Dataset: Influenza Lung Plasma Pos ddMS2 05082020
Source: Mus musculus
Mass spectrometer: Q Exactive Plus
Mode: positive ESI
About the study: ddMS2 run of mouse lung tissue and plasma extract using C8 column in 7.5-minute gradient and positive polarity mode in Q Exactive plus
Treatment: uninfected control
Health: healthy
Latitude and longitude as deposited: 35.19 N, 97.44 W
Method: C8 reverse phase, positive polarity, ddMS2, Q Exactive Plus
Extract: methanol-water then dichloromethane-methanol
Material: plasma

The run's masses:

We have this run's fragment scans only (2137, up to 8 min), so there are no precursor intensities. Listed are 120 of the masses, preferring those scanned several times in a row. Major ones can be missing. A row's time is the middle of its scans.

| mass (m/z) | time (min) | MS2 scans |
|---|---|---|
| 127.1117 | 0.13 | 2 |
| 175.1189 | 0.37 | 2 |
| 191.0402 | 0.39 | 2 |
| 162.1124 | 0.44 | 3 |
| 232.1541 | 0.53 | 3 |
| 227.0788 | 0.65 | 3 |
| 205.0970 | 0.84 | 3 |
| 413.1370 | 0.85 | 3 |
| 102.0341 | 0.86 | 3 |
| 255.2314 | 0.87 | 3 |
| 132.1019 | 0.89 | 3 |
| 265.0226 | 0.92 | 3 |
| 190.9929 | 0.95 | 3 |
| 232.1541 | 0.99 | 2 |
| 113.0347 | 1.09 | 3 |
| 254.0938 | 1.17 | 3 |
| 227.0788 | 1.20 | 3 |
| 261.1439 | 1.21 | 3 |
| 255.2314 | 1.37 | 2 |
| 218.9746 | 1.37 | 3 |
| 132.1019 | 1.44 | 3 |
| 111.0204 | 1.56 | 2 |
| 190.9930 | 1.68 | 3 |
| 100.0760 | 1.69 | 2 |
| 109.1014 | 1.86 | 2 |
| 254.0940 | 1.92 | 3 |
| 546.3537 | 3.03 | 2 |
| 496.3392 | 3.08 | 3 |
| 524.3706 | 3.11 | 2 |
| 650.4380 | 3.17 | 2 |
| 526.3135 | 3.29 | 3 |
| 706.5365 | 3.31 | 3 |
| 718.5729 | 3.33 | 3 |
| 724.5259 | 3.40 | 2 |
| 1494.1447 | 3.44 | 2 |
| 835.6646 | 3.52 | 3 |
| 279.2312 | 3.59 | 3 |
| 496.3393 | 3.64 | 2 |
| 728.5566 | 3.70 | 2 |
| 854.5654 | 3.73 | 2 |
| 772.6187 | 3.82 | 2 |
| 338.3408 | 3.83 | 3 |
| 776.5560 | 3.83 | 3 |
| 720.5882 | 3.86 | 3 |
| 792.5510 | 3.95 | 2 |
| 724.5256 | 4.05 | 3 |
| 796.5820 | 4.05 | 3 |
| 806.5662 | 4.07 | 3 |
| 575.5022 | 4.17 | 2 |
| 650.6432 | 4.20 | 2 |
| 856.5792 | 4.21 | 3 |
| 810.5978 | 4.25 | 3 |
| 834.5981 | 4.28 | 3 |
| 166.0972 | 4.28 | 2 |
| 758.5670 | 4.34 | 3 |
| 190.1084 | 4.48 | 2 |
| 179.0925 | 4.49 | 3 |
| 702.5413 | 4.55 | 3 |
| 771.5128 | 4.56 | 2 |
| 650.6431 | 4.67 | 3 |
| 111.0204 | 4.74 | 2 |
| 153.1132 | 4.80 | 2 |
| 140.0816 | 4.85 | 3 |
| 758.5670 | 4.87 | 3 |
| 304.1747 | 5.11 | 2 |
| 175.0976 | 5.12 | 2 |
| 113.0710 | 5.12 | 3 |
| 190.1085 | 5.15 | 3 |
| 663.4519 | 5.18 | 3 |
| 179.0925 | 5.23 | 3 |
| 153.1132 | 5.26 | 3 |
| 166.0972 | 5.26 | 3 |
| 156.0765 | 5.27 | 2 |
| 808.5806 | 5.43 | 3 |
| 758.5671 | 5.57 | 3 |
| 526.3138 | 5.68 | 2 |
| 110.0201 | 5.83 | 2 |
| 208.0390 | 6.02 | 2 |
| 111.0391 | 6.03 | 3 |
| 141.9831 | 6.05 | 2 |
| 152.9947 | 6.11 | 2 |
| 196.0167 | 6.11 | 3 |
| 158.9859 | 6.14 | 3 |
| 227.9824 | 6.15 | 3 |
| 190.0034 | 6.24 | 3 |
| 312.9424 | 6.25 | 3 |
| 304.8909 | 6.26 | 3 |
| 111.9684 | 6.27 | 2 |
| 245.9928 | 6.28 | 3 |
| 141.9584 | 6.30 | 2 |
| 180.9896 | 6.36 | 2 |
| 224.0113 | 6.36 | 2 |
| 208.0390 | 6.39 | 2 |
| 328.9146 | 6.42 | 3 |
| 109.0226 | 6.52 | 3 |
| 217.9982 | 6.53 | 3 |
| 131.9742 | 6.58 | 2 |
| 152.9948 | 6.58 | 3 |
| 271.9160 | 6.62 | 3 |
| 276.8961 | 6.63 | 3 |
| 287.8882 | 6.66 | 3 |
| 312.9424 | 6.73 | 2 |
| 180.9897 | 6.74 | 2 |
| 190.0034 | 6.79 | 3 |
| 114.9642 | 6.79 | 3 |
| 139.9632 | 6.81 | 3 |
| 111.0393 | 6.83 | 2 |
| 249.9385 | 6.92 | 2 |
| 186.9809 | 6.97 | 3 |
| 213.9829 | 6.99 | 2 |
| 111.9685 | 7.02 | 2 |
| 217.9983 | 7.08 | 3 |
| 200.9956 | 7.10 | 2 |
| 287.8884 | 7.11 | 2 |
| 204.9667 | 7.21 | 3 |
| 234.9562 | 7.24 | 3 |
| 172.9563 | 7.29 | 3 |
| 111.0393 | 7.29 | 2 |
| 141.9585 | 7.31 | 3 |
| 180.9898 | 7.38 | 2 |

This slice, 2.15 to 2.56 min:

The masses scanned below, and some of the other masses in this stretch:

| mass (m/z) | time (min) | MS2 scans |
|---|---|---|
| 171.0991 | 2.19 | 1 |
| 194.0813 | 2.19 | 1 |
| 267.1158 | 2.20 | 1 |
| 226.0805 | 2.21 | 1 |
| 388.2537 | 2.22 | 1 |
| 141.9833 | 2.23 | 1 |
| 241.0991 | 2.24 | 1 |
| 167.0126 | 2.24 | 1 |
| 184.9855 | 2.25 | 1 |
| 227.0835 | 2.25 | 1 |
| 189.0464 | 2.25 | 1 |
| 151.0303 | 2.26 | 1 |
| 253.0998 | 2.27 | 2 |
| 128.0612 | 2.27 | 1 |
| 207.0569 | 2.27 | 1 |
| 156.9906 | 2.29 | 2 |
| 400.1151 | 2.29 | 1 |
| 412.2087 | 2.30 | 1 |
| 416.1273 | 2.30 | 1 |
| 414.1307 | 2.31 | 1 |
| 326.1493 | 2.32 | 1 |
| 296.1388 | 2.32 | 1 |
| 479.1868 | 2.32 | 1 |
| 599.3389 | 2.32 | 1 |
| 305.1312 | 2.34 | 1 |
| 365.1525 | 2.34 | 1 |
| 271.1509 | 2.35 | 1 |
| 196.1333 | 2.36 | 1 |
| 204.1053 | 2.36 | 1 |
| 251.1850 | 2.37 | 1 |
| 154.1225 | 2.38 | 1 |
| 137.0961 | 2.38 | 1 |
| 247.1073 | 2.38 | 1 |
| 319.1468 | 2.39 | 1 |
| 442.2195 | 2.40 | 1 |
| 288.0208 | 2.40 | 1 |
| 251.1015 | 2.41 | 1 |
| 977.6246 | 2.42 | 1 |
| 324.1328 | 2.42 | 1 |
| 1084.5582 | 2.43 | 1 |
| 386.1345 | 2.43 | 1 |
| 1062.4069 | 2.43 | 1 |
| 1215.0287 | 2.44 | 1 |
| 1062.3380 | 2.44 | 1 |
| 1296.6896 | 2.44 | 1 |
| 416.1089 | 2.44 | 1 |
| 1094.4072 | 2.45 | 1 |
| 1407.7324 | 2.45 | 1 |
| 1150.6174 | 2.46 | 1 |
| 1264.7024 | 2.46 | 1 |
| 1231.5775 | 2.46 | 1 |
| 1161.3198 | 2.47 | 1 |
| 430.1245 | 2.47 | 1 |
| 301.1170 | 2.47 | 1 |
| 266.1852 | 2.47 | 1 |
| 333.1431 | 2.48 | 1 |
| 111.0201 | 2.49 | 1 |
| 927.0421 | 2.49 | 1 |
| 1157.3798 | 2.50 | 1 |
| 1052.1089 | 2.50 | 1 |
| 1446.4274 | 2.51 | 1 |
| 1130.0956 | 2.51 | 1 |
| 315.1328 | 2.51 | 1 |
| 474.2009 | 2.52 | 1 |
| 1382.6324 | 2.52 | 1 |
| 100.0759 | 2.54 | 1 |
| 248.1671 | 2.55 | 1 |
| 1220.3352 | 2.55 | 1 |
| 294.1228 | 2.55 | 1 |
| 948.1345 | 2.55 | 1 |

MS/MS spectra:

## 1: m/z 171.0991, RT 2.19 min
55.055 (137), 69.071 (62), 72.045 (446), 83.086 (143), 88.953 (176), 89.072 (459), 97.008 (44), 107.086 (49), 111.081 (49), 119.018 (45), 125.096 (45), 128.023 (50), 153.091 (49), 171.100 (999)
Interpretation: The ion is C7H16NaO3+. Another ion of the same compound would help confirm this.

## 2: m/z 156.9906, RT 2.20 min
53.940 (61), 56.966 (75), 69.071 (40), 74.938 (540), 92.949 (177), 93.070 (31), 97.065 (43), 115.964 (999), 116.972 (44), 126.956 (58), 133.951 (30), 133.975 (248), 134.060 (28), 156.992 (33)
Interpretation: Reads as inorganic or metal-containing ion. (p = 0.80)

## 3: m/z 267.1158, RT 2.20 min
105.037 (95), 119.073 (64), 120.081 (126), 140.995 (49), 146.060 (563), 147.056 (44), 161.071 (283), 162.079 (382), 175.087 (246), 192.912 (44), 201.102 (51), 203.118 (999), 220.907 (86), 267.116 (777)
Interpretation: Tentative composition C13H19N2O2S+. This scan alone may not settle the call. (p = 0.74).
Fragment ions:
  105.037 = C4H9OS+
  120.081 = C8H10N+
  146.060 = C9H8NO+
  147.056 = C8H7N2O+
  161.071 = C9H9N2O+
  162.079 = C9H10N2O+•
  175.087 = C10H11N2O+
  201.102 = C12H13N2O+
  203.118 = C12H15N2O+
  267.116 = precursor

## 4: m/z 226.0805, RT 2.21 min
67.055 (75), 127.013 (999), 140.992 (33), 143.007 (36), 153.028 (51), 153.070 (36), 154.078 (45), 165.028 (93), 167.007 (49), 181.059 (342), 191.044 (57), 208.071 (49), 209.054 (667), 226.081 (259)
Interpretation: Tentative composition C12H15ClNO+. The selected precursor is its M+2 isotope peak.

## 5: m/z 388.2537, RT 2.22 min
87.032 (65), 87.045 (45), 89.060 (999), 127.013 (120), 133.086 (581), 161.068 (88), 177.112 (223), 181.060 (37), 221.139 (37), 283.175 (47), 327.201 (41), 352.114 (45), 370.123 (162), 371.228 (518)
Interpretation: [M+NH4]+ of C16H34O9, probably Octaethylene glycol, OCCOCCOCCOCCOCCOCCOCCOCCO. (p = 0.89).
Structure candidates for C16H34O9 [M+NH4]+, most likely first:
  Octaethylene glycol, OCCOCCOCCOCCOCCOCCOCCOCCO, p=0.89
  something else, p=0.11
Fragment ions:
  87.045 = C4H7O2+
  89.060 = C4H9O2+ (piece *CCOCCO)
  133.086 = C6H13O3+ (piece *CCOCCOCCO)
  177.112 = C8H17O4+ (piece *CCOCCOCCOCCO)
  283.175 = C12H27O7+ (piece *OCCOCCOCCOCCOCCOCCO)
  371.228 = C16H35O9+

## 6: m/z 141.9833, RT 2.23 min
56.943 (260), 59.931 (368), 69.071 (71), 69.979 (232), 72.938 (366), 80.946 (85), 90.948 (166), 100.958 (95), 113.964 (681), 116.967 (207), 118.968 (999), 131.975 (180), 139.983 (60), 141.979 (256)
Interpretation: Reads as inorganic or metal-containing ion. (p = 0.80)

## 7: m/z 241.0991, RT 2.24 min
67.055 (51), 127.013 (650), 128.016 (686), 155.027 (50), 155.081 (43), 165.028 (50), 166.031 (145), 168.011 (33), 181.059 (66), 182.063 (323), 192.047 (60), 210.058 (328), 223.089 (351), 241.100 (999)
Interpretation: Reads as iron adduct ion (FeC10H21N2O+). (p = 0.90)

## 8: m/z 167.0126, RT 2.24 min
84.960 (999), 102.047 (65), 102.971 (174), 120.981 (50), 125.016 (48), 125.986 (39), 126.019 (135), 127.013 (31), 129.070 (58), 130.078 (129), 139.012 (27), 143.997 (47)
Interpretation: Reads as inorganic or metal-containing ion. (p = 0.80)

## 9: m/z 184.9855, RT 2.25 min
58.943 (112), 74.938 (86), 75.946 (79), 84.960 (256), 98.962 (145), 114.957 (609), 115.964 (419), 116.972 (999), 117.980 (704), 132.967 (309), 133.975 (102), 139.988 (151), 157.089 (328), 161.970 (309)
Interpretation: Reads as inorganic or metal-containing ion. (p = 0.80)

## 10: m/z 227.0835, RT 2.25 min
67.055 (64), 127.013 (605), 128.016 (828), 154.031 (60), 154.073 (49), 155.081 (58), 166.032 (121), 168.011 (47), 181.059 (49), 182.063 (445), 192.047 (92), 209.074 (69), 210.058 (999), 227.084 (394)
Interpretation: Reads as iron adduct ion (FeC9H19N2O+). (p = 0.84)

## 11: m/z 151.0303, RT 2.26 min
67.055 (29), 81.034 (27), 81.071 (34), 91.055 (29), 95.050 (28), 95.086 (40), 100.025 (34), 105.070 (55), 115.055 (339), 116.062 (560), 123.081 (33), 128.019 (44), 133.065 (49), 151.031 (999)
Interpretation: The ion is C9H8Cl+. This scan alone may not settle the call. (p = 0.97).
Fragment ions:
  67.055 = C5H7+
  91.055 = C7H7+
  115.055 = C9H7+
  116.062 = C9H8+•
  151.031 = precursor

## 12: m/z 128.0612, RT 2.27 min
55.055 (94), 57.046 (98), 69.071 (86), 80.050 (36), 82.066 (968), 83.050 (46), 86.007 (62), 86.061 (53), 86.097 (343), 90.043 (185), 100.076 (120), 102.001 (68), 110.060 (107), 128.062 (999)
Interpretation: Formula: undetermined. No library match.

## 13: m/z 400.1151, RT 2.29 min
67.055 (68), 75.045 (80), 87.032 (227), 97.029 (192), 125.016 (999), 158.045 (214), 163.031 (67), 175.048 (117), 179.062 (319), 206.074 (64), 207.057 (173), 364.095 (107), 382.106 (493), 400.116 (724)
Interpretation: Tentative composition C18H23ClNO7+. (p = 0.66).
Structure candidates for C18H22ClNO7 [M+H]+, most likely first:
  O=C(NC1(c2ccccc2Cl)CCCCC1=O)C1OC(O)C(O)C(O)C1O (in silico), p=0.08
  O=C(O)C1OC(NC2(c3ccccc3Cl)CCCCC2=O)C(O)C(O)C1O (in silico), p=0.03
  something else, p=0.89
Fragment ions:
  67.055 = C5H7+
  75.045 = C3H7O2+
  97.029 = C5H5O2+
  125.016 = C7H6Cl+
  158.045 = C6H8NO4+
  163.031 = C10H8Cl+
  179.062 = C11H12Cl+
  206.074 = C12H13ClN+
  207.057 = C12H12ClO+
  364.095 = C18H19ClNO5+
  382.106 = C18H21ClNO6+
  400.116 = precursor

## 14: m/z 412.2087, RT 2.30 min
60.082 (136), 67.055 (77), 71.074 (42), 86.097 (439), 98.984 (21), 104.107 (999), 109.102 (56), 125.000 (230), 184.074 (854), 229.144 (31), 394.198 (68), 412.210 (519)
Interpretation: Tentatively the lipid LPC 9:1;O (C17H34NO8P, [M+H]+). (p = 0.76).
Fragment ions:
  60.082 = C3H10N+
  67.055 = C5H7+
  86.097 = C5H12N+
  104.107 = C5H14NO+
  109.102 = C8H13+
  125.000 = C2H6O4P+
  184.074 = C5H15NO4P+
  412.210 = precursor

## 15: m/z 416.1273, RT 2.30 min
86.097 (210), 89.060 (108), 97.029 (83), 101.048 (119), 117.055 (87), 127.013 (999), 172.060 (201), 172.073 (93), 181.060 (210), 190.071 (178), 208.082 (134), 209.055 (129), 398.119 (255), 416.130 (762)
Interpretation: Tentative composition C19H25ClNO7+. The selected precursor is its M+2 isotope peak. (p = 0.63)

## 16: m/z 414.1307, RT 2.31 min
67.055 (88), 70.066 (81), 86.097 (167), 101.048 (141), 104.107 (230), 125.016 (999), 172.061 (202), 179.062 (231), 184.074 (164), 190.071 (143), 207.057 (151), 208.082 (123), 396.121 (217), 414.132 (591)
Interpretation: Ion C19H25ClNO7+, likely [M+H]+ of C19H24ClNO7; structure open. (p = 0.72).
Fragment ions:
  67.055 = C5H7+
  70.066 = C4H8N+
  86.097 = C5H12N+
  104.107 = C5H14NO+
  125.016 = C7H6Cl+
  172.061 = C7H10NO4+
  179.062 = C11H12Cl+
  190.071 = C7H12NO5+
  207.057 = C12H12ClO+
  208.082 = C7H14NO6+
  396.121 = C19H23ClNO6+
  414.132 = precursor

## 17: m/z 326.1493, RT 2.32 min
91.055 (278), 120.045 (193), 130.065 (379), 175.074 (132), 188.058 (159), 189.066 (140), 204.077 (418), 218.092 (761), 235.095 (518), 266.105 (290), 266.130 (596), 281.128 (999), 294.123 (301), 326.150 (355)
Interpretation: Ion C18H20N3O3+, likely [M+H]+ of C18H19N3O3; structure open. This scan alone may not settle the call. (p = 0.71).
Fragment ions:
  91.055 = C7H7+
  120.045 = C7H6NO+
  130.065 = C9H8N+
  175.074 = C9H9N3O+•
  188.058 = C10H8N2O2+•
  189.066 = C10H9N2O2+
  204.077 = C10H10N3O2+
  218.092 = C11H12N3O2+
  235.095 = C11H13N3O3+•
  266.130 = C16H16N3O+
  281.128 = C17H17N2O2+
  326.150 = precursor

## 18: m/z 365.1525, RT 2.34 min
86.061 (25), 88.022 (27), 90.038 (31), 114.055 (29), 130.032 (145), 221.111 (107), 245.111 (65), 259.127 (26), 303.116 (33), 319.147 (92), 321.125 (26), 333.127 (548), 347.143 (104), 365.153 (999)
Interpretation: Formula candidates: C18H25N2O4S+, score 0.80. If right, neutral C18H24N2O4S, [M+H]+. Under C18H25N2O4S+: assigned ions: 347.143 C18H23N2O3S+, 333.127 C17H21N2O3S+, 259.127 C15H19N2S+, 245.111 C14H17N2S+, 221.111 C12H17N2S+, 130.032 C5H8NOS+, 114.055 C5H8NO2+, 90.038 C3H8NS+, 88.022 C3H6NS+, 86.061 C4H8NO+. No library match.

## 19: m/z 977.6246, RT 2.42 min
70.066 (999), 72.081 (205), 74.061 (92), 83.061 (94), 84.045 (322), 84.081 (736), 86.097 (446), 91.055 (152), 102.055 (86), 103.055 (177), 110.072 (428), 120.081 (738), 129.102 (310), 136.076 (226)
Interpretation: Low-mass fragments fit 120.081 C8H10N+, 110.072 C5H8N3+, 103.055 C8H7+, 102.055 C4H8NO2+, 91.055 C7H7+, 86.097 C5H12N+, 84.081 C5H10N+, 84.045 C4H6NO+, 83.061 C4H7N2+, 74.061 C3H8NO+, 72.081 C4H10N+, 70.066 C4H8N+. Often a marker: 120.081 (phenylalanine immonium), 110.072 (histidine immonium), 91.055 (benzyl or tropylium); isomers are possible. Formula: undetermined. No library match.

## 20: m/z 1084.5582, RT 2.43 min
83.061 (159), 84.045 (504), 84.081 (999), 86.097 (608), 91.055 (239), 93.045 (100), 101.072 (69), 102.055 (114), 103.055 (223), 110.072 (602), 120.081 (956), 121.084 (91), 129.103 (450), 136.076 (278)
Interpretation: Low-mass fragments fit 136.076 C8H10NO+, 129.103 C6H13N2O+, 120.081 C8H10N+, 110.072 C5H8N3+, 103.055 C8H7+, 102.055 C4H8NO2+, 101.072 C4H9N2O+, 93.045 C5H5N2+, 91.055 C7H7+, 86.097 C5H12N+, 84.081 C5H10N+, 84.045 C4H6NO+, 83.061 C4H7N2+. Often a marker: 136.076 (tyrosine immonium), 120.081 (phenylalanine immonium), 110.072 (histidine immonium); isomers are possible. Formula: undetermined. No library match.

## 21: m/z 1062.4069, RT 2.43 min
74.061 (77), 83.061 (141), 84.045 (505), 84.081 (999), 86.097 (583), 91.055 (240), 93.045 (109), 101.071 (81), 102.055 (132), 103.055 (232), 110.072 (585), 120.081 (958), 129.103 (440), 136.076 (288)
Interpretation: Low-mass fragments fit 136.076 C8H10NO+, 129.103 C6H13N2O+, 120.081 C8H10N+, 110.072 C5H8N3+, 103.055 C8H7+, 102.055 C4H8NO2+, 101.071 C4H9N2O+, 93.045 C5H5N2+, 91.055 C7H7+, 86.097 C5H12N+, 84.081 C5H10N+, 84.045 C4H6NO+, 83.061 C4H7N2+, 74.061 C3H8NO+. Often a marker: 136.076 (tyrosine immonium), 120.081 (phenylalanine immonium), 110.072 (histidine immonium); isomers are possible. Formula: undetermined. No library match.

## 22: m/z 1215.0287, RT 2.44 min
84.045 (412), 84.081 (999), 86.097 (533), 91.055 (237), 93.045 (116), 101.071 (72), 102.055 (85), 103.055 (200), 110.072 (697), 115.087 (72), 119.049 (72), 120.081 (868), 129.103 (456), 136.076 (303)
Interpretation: Low-mass fragments fit 136.076 C8H10NO+, 129.103 C6H13N2O+, 120.081 C8H10N+, 115.087 C5H11N2O+, 110.072 C5H8N3+, 103.055 C8H7+, 102.055 C4H8NO2+, 101.071 C4H9N2O+, 93.045 C5H5N2+, 91.055 C7H7+, 86.097 C5H12N+, 84.081 C5H10N+, 84.045 C4H6NO+. Often a marker: 136.076 (tyrosine immonium), 120.081 (phenylalanine immonium), 110.072 (histidine immonium); isomers are possible. Formula: undetermined. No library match.

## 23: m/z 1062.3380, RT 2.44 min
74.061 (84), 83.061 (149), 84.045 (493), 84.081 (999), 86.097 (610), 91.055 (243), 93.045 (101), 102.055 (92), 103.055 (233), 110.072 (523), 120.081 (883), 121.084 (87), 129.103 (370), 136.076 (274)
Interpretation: Low-mass fragments fit 136.076 C8H10NO+, 129.103 C6H13N2O+, 120.081 C8H10N+, 110.072 C5H8N3+, 103.055 C8H7+, 102.055 C4H8NO2+, 93.045 C5H5N2+, 91.055 C7H7+, 86.097 C5H12N+, 84.081 C5H10N+, 84.045 C4H6NO+, 83.061 C4H7N2+, 74.061 C3H8NO+. Often a marker: 136.076 (tyrosine immonium), 120.081 (phenylalanine immonium), 110.072 (histidine immonium); isomers are possible. Formula: undetermined. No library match.

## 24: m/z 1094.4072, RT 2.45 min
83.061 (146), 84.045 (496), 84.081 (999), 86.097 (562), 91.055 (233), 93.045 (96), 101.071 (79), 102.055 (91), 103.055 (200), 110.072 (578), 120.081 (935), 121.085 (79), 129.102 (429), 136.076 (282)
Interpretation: Low-mass fragments fit 120.081 C8H10N+, 110.072 C5H8N3+, 103.055 C8H7+, 102.055 C4H8NO2+, 101.071 C4H9N2O+, 93.045 C5H5N2+, 91.055 C7H7+, 86.097 C5H12N+, 84.081 C5H10N+, 84.045 C4H6NO+, 83.061 C4H7N2+. Often a marker: 120.081 (phenylalanine immonium), 110.072 (histidine immonium), 91.055 (benzyl or tropylium); isomers are possible. Formula: undetermined. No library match.

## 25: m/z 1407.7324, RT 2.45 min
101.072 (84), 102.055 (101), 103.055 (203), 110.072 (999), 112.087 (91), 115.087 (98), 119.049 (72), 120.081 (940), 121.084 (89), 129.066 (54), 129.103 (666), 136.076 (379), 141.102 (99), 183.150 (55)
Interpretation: Low-mass fragments fit 136.076 C8H10NO+, 129.103 C6H13N2O+, 129.066 C5H9N2O2+, 120.081 C8H10N+, 115.087 C5H11N2O+, 112.087 C5H10N3+, 110.072 C5H8N3+, 103.055 C8H7+, 102.055 C4H8NO2+, 101.072 C4H9N2O+. Often a marker: 136.076 (tyrosine immonium), 120.081 (phenylalanine immonium), 110.072 (histidine immonium); isomers are possible. Formula: undetermined. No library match.

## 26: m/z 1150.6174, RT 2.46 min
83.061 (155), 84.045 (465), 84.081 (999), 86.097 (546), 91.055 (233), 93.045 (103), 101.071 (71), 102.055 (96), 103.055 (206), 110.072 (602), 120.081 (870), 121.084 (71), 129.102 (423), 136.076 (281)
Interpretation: Low-mass fragments fit 136.076 C8H10NO+, 120.081 C8H10N+, 110.072 C5H8N3+, 103.055 C8H7+, 102.055 C4H8NO2+, 101.071 C4H9N2O+, 93.045 C5H5N2+, 91.055 C7H7+, 86.097 C5H12N+, 84.081 C5H10N+, 84.045 C4H6NO+, 83.061 C4H7N2+. Often a marker: 136.076 (tyrosine immonium), 120.081 (phenylalanine immonium), 110.072 (histidine immonium); isomers are possible. Formula: undetermined. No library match.

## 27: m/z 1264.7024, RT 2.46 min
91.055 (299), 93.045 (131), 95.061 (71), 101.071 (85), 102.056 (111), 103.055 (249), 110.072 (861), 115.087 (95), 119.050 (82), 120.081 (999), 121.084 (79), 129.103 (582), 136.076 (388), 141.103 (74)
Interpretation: Low-mass fragments fit 136.076 C8H10NO+, 129.103 C6H13N2O+, 120.081 C8H10N+, 115.087 C5H11N2O+, 110.072 C5H8N3+, 103.055 C8H7+, 102.056 C4H8NO2+, 101.071 C4H9N2O+, 95.061 C5H7N2+, 93.045 C5H5N2+, 91.055 C7H7+. Often a marker: 136.076 (tyrosine immonium), 120.081 (phenylalanine immonium), 110.072 (histidine immonium); isomers are possible. Formula: undetermined. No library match.

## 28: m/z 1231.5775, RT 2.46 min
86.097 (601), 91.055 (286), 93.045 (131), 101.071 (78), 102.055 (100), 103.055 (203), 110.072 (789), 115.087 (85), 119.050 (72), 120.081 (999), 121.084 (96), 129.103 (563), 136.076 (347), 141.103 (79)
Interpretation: Low-mass fragments fit 136.076 C8H10NO+, 129.103 C6H13N2O+, 120.081 C8H10N+, 115.087 C5H11N2O+, 110.072 C5H8N3+, 103.055 C8H7+, 102.055 C4H8NO2+, 101.071 C4H9N2O+, 93.045 C5H5N2+, 91.055 C7H7+, 86.097 C5H12N+. Often a marker: 136.076 (tyrosine immonium), 120.081 (phenylalanine immonium), 110.072 (histidine immonium); isomers are possible. Formula: undetermined. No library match.

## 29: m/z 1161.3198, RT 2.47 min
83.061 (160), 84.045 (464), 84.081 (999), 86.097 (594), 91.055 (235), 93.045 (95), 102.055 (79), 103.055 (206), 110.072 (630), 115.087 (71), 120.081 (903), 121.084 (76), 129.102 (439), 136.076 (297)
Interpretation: Low-mass fragments fit 120.081 C8H10N+, 115.087 C5H11N2O+, 110.072 C5H8N3+, 103.055 C8H7+, 102.055 C4H8NO2+, 93.045 C5H5N2+, 91.055 C7H7+, 86.097 C5H12N+, 84.081 C5H10N+, 84.045 C4H6NO+, 83.061 C4H7N2+. Often a marker: 120.081 (phenylalanine immonium), 110.072 (histidine immonium), 91.055 (benzyl or tropylium); isomers are possible. Formula: undetermined. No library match.

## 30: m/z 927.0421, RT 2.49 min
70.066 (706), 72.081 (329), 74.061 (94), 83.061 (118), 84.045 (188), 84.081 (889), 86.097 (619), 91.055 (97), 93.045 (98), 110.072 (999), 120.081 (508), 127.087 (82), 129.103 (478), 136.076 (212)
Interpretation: Low-mass fragments fit 136.076 C8H10NO+, 129.103 C6H13N2O+, 120.081 C8H10N+, 110.072 C5H8N3+, 93.045 C5H5N2+, 91.055 C7H7+, 86.097 C5H12N+, 84.081 C5H10N+, 84.045 C4H6NO+, 83.061 C4H7N2+, 74.061 C3H8NO+, 72.081 C4H10N+, 70.066 C4H8N+. Often a marker: 136.076 (tyrosine immonium), 120.081 (phenylalanine immonium), 110.072 (histidine immonium); isomers are possible. Formula: undetermined. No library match.

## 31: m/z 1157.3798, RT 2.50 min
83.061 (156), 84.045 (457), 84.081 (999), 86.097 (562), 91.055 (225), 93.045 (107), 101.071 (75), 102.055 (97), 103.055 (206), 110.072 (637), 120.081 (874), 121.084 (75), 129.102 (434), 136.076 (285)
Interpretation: Low-mass fragments fit 136.076 C8H10NO+, 120.081 C8H10N+, 110.072 C5H8N3+, 103.055 C8H7+, 102.055 C4H8NO2+, 101.071 C4H9N2O+, 93.045 C5H5N2+, 91.055 C7H7+, 86.097 C5H12N+, 84.081 C5H10N+, 84.045 C4H6NO+, 83.061 C4H7N2+. Often a marker: 136.076 (tyrosine immonium), 120.081 (phenylalanine immonium), 110.072 (histidine immonium); isomers are possible. Formula: undetermined. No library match.

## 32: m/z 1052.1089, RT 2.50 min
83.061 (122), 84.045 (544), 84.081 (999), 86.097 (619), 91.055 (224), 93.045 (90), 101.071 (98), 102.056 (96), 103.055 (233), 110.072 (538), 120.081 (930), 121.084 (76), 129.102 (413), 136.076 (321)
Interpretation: Low-mass fragments fit 136.076 C8H10NO+, 120.081 C8H10N+, 110.072 C5H8N3+, 103.055 C8H7+, 102.056 C4H8NO2+, 101.071 C4H9N2O+, 93.045 C5H5N2+, 91.055 C7H7+, 86.097 C5H12N+, 84.081 C5H10N+, 84.045 C4H6NO+, 83.061 C4H7N2+. Often a marker: 136.076 (tyrosine immonium), 120.081 (phenylalanine immonium), 110.072 (histidine immonium); isomers are possible. Formula: undetermined. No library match.

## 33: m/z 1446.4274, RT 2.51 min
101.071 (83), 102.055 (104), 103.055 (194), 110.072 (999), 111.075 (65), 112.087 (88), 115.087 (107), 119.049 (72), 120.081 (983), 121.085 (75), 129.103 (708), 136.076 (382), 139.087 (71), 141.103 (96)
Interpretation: Low-mass fragments fit 139.087 C7H11N2O+, 136.076 C8H10NO+, 129.103 C6H13N2O+, 120.081 C8H10N+, 115.087 C5H11N2O+, 112.087 C5H10N3+, 110.072 C5H8N3+, 103.055 C8H7+, 102.055 C4H8NO2+, 101.071 C4H9N2O+. Often a marker: 136.076 (tyrosine immonium), 120.081 (phenylalanine immonium), 110.072 (histidine immonium); isomers are possible. Formula: undetermined. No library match.

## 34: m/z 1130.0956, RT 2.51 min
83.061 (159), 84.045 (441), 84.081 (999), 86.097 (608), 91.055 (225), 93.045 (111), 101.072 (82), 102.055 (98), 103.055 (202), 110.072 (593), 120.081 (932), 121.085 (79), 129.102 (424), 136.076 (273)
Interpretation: Low-mass fragments fit 120.081 C8H10N+, 110.072 C5H8N3+, 103.055 C8H7+, 102.055 C4H8NO2+, 101.072 C4H9N2O+, 93.045 C5H5N2+, 91.055 C7H7+, 86.097 C5H12N+, 84.081 C5H10N+, 84.045 C4H6NO+, 83.061 C4H7N2+. Often a marker: 120.081 (phenylalanine immonium), 110.072 (histidine immonium), 91.055 (benzyl or tropylium); isomers are possible. Formula: undetermined. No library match.

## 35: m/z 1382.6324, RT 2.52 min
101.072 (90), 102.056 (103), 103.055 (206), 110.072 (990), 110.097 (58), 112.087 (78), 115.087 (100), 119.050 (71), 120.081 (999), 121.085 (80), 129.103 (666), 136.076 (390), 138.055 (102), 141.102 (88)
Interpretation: Low-mass fragments fit 138.055 C7H8NO2+, 136.076 C8H10NO+, 129.103 C6H13N2O+, 120.081 C8H10N+, 115.087 C5H11N2O+, 112.087 C5H10N3+, 110.097 C7H12N+, 110.072 C5H8N3+, 103.055 C8H7+, 102.056 C4H8NO2+, 101.072 C4H9N2O+. Often a marker: 136.076 (tyrosine immonium), 120.081 (phenylalanine immonium), 110.072 (histidine immonium); isomers are possible. Formula: undetermined. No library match.

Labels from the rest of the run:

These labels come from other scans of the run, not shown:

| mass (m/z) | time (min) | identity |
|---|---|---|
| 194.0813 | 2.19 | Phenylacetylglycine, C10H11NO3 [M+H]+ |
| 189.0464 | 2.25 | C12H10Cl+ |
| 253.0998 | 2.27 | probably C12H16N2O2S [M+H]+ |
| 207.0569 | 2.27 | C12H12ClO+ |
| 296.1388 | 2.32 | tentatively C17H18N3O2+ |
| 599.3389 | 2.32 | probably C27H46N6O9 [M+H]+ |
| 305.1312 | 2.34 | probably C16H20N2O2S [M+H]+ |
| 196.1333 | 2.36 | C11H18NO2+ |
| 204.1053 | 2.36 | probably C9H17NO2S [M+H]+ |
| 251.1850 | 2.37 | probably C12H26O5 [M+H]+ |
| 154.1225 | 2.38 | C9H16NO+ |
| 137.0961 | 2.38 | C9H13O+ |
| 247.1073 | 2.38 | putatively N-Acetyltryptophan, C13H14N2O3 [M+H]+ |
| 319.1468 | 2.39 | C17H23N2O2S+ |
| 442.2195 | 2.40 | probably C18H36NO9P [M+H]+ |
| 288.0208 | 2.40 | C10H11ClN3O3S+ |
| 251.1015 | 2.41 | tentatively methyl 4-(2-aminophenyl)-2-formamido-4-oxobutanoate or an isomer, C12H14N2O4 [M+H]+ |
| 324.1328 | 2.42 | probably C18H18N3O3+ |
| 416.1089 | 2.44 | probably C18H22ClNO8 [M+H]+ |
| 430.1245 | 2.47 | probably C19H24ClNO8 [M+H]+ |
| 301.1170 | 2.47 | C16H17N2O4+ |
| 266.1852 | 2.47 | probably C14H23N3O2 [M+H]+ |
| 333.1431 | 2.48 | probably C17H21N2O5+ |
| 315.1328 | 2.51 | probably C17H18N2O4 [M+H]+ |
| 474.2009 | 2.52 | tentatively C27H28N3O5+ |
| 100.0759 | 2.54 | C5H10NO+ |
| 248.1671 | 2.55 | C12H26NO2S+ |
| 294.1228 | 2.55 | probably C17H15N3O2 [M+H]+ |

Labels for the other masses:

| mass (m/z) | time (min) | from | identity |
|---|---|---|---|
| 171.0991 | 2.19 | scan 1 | probably C7H16NaO3+ |
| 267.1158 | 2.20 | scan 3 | tentatively C13H19N2O2S+ |
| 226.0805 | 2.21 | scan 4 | perhaps an isotope peak of C12H15ClNO+ |
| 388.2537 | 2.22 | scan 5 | likely Octaethylene glycol, C16H34O9 [M+NH4]+, usually a lab contaminant |
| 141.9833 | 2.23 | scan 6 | probably an inorganic or metal-containing ion |
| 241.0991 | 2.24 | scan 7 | probably an iron adduct ion |
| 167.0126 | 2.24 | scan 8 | probably an inorganic or metal-containing ion |
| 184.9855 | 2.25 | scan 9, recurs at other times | probably an inorganic or metal-containing ion (perhaps background, or a peak's tail) |
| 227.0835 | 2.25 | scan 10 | probably an iron adduct ion |
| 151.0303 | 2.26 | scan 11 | probably C9H8Cl+ |
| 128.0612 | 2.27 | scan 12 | unknown |
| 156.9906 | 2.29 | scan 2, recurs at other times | probably an inorganic or metal-containing ion (perhaps background, or a peak's tail) |
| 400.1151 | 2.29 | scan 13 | tentatively C18H23ClNO7+ |
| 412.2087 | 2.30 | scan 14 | tentatively LPC 9:1;O, C17H34NO8P [M+H]+ |
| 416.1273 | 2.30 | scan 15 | perhaps an isotope peak of C19H25ClNO7+ |
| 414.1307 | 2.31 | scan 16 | probably C19H24ClNO7 [M+H]+ |
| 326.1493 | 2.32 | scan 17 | probably C18H19N3O3 [M+H]+ |
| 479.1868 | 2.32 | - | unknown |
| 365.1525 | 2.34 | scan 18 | unknown |
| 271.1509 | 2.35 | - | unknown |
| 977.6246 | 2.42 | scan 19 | unknown |
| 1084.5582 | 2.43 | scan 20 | unknown |
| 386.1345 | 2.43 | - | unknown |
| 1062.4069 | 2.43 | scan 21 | unknown |
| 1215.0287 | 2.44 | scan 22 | unknown |
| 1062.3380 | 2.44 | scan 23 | unknown |
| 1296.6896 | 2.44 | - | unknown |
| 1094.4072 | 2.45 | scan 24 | unknown |
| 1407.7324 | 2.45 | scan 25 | unknown |
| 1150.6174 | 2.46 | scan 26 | unknown |
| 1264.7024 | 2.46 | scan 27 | unknown |
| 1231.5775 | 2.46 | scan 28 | unknown |
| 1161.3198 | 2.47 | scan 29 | unknown |
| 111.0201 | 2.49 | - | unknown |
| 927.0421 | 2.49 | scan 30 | unknown |
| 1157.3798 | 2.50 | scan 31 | unknown |
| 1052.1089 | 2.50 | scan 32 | unknown |
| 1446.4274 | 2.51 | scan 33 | unknown |
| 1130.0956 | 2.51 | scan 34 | unknown |
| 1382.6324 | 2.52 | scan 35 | unknown |
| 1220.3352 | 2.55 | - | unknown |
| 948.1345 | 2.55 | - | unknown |